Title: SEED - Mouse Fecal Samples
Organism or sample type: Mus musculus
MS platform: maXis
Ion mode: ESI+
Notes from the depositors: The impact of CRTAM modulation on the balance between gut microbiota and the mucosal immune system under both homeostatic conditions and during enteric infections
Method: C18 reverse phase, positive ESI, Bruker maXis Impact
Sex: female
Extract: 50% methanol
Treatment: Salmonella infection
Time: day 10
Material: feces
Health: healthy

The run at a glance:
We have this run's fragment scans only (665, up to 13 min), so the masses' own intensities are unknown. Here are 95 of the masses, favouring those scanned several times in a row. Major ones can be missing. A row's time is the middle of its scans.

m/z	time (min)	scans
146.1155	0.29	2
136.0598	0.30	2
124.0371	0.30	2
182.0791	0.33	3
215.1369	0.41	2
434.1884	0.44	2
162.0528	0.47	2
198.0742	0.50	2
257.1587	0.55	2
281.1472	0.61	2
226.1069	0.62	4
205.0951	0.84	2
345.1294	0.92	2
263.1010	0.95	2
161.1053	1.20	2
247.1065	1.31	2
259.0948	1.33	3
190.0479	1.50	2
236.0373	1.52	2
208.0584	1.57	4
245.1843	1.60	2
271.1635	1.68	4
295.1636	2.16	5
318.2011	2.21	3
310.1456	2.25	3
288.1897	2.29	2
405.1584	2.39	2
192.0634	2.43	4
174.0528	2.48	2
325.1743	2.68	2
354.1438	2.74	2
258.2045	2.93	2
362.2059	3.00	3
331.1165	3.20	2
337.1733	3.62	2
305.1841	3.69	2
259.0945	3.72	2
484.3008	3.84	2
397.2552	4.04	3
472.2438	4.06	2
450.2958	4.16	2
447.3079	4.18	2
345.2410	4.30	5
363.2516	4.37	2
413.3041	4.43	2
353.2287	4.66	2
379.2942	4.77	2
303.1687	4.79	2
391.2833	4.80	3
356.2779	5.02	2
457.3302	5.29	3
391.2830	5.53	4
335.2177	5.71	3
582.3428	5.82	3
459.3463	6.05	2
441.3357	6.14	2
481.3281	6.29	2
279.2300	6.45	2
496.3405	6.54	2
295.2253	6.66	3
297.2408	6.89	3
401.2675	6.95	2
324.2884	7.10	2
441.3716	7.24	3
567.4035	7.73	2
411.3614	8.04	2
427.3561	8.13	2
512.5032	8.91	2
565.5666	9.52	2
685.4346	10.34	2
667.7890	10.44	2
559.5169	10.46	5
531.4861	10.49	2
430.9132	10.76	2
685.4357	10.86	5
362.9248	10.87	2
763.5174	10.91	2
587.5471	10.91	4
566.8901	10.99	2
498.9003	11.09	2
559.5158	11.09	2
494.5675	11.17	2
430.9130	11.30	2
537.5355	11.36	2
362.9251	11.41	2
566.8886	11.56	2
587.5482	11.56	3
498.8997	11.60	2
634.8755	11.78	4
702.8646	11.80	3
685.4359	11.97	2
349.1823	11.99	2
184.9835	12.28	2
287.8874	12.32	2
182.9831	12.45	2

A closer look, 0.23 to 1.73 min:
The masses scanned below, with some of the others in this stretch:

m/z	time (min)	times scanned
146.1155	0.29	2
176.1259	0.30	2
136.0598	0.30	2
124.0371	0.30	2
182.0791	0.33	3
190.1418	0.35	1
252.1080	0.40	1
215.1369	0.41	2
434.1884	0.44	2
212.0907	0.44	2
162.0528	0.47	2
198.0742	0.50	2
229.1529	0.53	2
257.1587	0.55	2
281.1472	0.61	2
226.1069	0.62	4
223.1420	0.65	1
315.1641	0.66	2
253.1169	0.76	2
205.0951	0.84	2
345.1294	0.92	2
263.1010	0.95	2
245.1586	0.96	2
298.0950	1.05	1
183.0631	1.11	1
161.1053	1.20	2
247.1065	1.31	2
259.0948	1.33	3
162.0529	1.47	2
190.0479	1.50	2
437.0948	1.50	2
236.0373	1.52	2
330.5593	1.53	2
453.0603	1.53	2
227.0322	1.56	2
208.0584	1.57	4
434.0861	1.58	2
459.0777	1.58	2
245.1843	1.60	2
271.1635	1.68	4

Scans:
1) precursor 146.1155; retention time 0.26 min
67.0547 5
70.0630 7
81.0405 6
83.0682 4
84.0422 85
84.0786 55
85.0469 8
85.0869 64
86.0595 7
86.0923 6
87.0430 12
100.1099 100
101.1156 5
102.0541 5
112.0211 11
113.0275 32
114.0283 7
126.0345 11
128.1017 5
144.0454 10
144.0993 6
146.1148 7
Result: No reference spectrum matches. No formula scored well. Losses from the precursor: CH2O2 to 100.1099. Low-mass fragments fit 100.1099 C6H14N+, 87.0430 C4H7O2+, 86.0595 C4H8NO+.

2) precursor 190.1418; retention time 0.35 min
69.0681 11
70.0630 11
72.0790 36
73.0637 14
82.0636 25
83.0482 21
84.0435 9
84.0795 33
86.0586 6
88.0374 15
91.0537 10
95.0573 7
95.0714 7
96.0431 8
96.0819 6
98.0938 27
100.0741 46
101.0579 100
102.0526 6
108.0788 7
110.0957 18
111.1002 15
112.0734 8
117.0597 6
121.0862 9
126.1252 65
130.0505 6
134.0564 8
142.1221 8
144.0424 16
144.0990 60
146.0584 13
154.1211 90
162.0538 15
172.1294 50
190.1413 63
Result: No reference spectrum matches. No formula scored well. Losses from the precursor: H2O to 172.1294, C2H6O to 144.0990, CH2O2 + H2O to 126.1252. Low-mass fragments fit 88.0374 C3H6NO2+, 86.0586 C4H8NO+, 84.0795 C5H10N+, 72.0790 C4H10N+, 69.0681 C5H9+. Commonly read as 84.0795 (lysine or pipecolate immonium), though other structures fit.

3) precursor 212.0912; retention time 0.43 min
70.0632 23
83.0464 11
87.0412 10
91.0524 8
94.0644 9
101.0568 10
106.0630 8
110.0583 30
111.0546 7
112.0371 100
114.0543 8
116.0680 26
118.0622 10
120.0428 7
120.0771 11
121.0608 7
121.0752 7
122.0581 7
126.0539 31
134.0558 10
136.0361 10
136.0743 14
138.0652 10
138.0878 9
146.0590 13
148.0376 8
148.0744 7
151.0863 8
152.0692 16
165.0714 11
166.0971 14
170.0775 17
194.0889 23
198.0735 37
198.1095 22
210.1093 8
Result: Ion formula C10H14NO4+; adduct and structure open. Confidence 0.91.

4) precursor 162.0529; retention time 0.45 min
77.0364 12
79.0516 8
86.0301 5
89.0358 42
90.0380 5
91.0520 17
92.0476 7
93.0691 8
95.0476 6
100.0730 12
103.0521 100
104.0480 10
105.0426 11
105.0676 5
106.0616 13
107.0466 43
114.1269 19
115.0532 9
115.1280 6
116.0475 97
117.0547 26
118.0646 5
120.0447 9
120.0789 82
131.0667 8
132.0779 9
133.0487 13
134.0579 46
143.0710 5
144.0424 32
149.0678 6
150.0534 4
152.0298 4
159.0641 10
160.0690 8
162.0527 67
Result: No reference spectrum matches. No formula scored well. Losses from the precursor: H2O to 144.0424, CO to 134.0579, CH2O2 to 116.0475. Low-mass fragments fit 116.0475 C8H6N+, 115.0532 C9H7+, 104.0480 C7H6N+, 93.0691 C7H9+, 92.0476 C6H6N+.

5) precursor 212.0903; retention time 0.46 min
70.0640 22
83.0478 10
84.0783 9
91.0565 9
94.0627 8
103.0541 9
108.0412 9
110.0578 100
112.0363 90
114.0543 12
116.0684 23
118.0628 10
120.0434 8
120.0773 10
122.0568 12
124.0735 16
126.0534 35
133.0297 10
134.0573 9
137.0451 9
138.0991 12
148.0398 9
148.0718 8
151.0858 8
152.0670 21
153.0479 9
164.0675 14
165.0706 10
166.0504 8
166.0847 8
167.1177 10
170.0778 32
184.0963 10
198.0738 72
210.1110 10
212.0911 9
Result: Best ion formula, uncertain: C10H14NO4+. A better scan would help confirm this. Confidence 0.89.

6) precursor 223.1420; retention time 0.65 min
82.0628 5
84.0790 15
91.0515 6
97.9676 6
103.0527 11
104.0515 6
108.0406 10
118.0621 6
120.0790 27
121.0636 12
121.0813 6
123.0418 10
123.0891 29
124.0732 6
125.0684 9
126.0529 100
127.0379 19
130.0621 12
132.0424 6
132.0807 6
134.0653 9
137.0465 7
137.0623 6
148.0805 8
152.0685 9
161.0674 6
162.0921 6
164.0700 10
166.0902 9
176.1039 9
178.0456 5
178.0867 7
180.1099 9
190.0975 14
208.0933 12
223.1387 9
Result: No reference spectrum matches. Tentative formulas, best first: C12H19N2O2+, score 0.13. Low-mass fragments fit 120.0790 C8H10N+, 103.0527 C8H7+, 84.0790 C5H10N+. Commonly read as 120.0790 (phenylalanine immonium), 84.0790 (lysine or pipecolate immonium), though other structures fit.

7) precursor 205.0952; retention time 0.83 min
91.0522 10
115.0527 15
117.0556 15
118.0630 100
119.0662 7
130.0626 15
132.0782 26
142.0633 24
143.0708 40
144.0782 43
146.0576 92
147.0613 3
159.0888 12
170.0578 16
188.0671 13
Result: Tryptophan, C11H12N2O2, [M+H]+, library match (level 2). SMILES NC(Cc1c[nH]c2ccccc12)C(=O)O

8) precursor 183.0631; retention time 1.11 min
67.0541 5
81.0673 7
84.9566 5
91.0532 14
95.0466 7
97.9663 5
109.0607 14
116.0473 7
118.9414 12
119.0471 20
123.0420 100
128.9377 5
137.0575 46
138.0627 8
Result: C9H11O4+; most likely C9H10O4 as [M+H]+. No structure assigned. Confidence 0.98. Class: Phenylpropanoic acids.
Chance of each structure for C9H10O4 [M+H]+: 29% 3,5-Dihydroxyphenylpropionoic acid, O=C(O)CCc1cc(O)cc(O)c1 | 3% O=C(O)CCC1=CC(=O)C(O)C=C1 (in silico) | 3% Hydroxyphenyllactic acid, O=C(O)C(O)Cc1ccc(O)cc1 | 65% something else

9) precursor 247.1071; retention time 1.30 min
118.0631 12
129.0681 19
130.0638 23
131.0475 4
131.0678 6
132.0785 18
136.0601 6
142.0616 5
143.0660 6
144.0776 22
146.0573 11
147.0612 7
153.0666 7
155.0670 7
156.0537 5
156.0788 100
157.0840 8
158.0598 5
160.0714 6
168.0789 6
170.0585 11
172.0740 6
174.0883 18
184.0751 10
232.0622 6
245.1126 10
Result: C13H15N2O3+; most likely C13H14N2O3 as [M+H]+. No structure assigned. Confidence 0.97.
Chance of each structure for C13H14N2O3 [M+H]+: 38% O=C(O)C1Cc2c([nH]c3ccccc23)C(CO)N1 | 4% 3-(2-acetyl-1H-indol-3-yl)-2-aminopropanoic acid, CC(=O)c1[nH]c2ccccc2c1CC(N)C(=O)O | 3% 3-(3-acetylindol-3-yl)-2-aminopropanoic acid, CC(=O)C1(CC(N)C(=O)O)C=Nc2ccccc21 | 55% something else

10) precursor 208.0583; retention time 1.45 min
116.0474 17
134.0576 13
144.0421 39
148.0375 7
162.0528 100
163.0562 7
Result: C10H10NO4+; most likely C10H9NO4 as [M+H]+. No structure assigned. Confidence 1.00.
Chance of each structure for C10H9NO4 [M+H]+: 14% 2-(7-hydroxy-2-oxo-1,3-dihydroindol-3-yl)acetic acid, O=C(O)CC1C(=O)Nc2c(O)cccc21 | 5% 2-(6-hydroxy-2-oxo-1,3-dihydroindol-3-yl)acetic acid, O=C(O)CC1C(=O)Nc2cc(O)ccc21 | 3% 2-(5-hydroxy-2-oxo-1,3-dihydroindol-3-yl)acetic acid, O=C(O)CC1C(=O)Nc2ccc(O)cc21 (in silico) | 78% something else

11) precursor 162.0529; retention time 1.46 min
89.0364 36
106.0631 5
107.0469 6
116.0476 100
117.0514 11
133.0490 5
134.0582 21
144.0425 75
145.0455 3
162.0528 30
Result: C9H8NO2+; most likely C9H7NO2 as [M+H]+. No structure assigned. Confidence 1.00. Class: Quinolines and derivatives.
Chance of each structure for C9H7NO2 [M+H]+: 14% 2,8-Quinolinediol, O=c1ccc2cccc(O)c2[nH]1 | 4% quinoline-2,6-diol, Oc1ccc2nc(O)ccc2c1 | 4% Quinoline-4,8-diol, Oc1ccnc2c(O)cccc12 | 78% something else

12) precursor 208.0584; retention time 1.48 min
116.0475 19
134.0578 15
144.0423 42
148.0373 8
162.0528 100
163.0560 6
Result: C10H10NO4+; most likely C10H9NO4 as [M+H]+. No structure assigned. Confidence 1.00. Class: Indoles and derivatives.
Chance of each structure for C10H9NO4 [M+H]+: 14% 2-(7-hydroxy-2-oxo-1,3-dihydroindol-3-yl)acetic acid, O=C(O)CC1C(=O)Nc2c(O)cccc21 | 5% 2-(6-hydroxy-2-oxo-1,3-dihydroindol-3-yl)acetic acid, O=C(O)CC1C(=O)Nc2cc(O)ccc21 | 3% 2-(5-hydroxy-2-oxo-1,3-dihydroindol-3-yl)acetic acid, O=C(O)CC1C(=O)Nc2ccc(O)cc21 (in silico) | 78% something else

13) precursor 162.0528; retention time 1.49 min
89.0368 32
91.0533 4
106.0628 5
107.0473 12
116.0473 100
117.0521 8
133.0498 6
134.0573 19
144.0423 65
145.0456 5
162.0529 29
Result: Ion formula C9H8NO2+; adduct and structure open. Confidence 1.00. Class: Quinolines and derivatives.

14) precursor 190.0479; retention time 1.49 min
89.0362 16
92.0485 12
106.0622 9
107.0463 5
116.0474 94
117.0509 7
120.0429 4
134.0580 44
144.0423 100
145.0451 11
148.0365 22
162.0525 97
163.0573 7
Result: Elutes with scan 10, and together they fit one molecule, C10H9NO4, as [M+H]+ there and [M+H-H2O]+ here. The ion is then C10H8NO3+.

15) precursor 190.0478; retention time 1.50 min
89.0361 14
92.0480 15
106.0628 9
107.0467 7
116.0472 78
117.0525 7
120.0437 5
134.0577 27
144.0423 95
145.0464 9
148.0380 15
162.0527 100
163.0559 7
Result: Elutes with scan 10, and the two masses fit one molecule, C10H9NO4, as [M+H]+ there and [M+H-H2O]+ here. So this ion is probably C10H8NO3+.

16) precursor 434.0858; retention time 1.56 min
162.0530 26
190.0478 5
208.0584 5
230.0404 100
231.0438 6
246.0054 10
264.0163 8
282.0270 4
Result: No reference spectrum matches. Tentative formulas, best first: C15H20N3O10S+, score 0.14.

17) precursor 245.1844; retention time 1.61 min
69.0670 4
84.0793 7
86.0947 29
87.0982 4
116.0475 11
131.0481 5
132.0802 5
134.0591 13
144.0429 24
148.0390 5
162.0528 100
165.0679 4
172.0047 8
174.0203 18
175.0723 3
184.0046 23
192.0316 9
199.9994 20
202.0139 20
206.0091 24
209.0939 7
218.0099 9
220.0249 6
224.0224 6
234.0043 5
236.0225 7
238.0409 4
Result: Ion formula C12H25N2O3+; adduct and structure open. A better scan would help confirm this. Some main peaks are unassigned, so the spectrum may be mixed.

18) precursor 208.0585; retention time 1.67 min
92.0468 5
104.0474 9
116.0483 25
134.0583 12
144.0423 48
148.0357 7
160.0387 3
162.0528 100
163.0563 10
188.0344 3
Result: C10H10NO4+; most likely C10H9NO4 as [M+H]+. No structure assigned. Confidence 0.99. Class: Indoles and derivatives.
Chance of each structure for C10H9NO4 [M+H]+: 14% 2-(7-hydroxy-2-oxo-1,3-dihydroindol-3-yl)acetic acid, O=C(O)CC1C(=O)Nc2c(O)cccc21 | 5% 2-(6-hydroxy-2-oxo-1,3-dihydroindol-3-yl)acetic acid, O=C(O)CC1C(=O)Nc2cc(O)ccc21 | 3% 2-(5-hydroxy-2-oxo-1,3-dihydroindol-3-yl)acetic acid, O=C(O)CC1C(=O)Nc2ccc(O)cc21 (in silico) | 78% something else

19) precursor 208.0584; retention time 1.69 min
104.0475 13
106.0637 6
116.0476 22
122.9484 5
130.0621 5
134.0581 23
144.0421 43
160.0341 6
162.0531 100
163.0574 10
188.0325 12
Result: C10H10NO4+; most likely C10H9NO4 as [M+H]+. No structure assigned. Confidence 0.97.
Chance of each structure for C10H9NO4 [M+H]+: 14% 2-(7-hydroxy-2-oxo-1,3-dihydroindol-3-yl)acetic acid, O=C(O)CC1C(=O)Nc2c(O)cccc21 | 5% 2-(6-hydroxy-2-oxo-1,3-dihydroindol-3-yl)acetic acid, O=C(O)CC1C(=O)Nc2cc(O)ccc21 | 3% 2-(5-hydroxy-2-oxo-1,3-dihydroindol-3-yl)acetic acid, O=C(O)CC1C(=O)Nc2ccc(O)cc21 (in silico) | 78% something else

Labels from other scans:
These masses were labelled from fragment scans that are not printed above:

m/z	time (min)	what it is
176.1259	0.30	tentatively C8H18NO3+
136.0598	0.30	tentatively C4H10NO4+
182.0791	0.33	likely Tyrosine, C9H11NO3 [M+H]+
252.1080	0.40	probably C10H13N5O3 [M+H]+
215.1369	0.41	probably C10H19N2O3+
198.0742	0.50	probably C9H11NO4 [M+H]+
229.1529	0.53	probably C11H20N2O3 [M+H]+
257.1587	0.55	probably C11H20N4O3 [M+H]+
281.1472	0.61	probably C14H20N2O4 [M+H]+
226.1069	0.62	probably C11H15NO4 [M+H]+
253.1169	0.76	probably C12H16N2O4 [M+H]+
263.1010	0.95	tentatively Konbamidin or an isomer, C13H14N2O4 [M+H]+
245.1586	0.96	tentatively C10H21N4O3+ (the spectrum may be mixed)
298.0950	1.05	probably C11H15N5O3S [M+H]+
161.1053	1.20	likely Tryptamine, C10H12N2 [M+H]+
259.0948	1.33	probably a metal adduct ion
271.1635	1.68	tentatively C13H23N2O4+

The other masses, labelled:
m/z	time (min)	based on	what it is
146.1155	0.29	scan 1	unknown
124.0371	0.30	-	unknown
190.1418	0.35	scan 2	unknown
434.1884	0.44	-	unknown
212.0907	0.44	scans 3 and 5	C10H14NO4+
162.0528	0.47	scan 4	unknown
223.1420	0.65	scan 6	unknown
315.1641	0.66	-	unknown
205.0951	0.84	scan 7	putatively Tryptophan, C11H12N2O2 [M+H]+
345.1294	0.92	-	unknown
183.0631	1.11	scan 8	probably C9H10O4 [M+H]+
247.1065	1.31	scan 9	probably C13H14N2O3 [M+H]+
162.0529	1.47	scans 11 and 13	probably C9H7NO2 [M+H]+
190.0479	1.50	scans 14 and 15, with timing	probably [M+H-H2O]+ of the molecule that gives 208.0584 (C10H9NO4)
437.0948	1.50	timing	probably [2M+Na]+ of the molecule that gives 208.0584 (C10H9NO4)
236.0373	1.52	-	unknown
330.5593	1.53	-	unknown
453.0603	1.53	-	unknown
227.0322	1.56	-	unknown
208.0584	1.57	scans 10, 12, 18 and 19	probably C10H9NO4 [M+H]+
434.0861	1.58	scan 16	unknown
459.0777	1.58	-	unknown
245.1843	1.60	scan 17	probably C12H25N2O3+ (the spectrum may be mixed)

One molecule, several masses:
- At 1.57 min, 3 masses probably come from one molecule, C10H9NO4: 208.0584 [M+H]+, 190.0479 [M+H-H2O]+ and 437.0948 [2M+Na]+.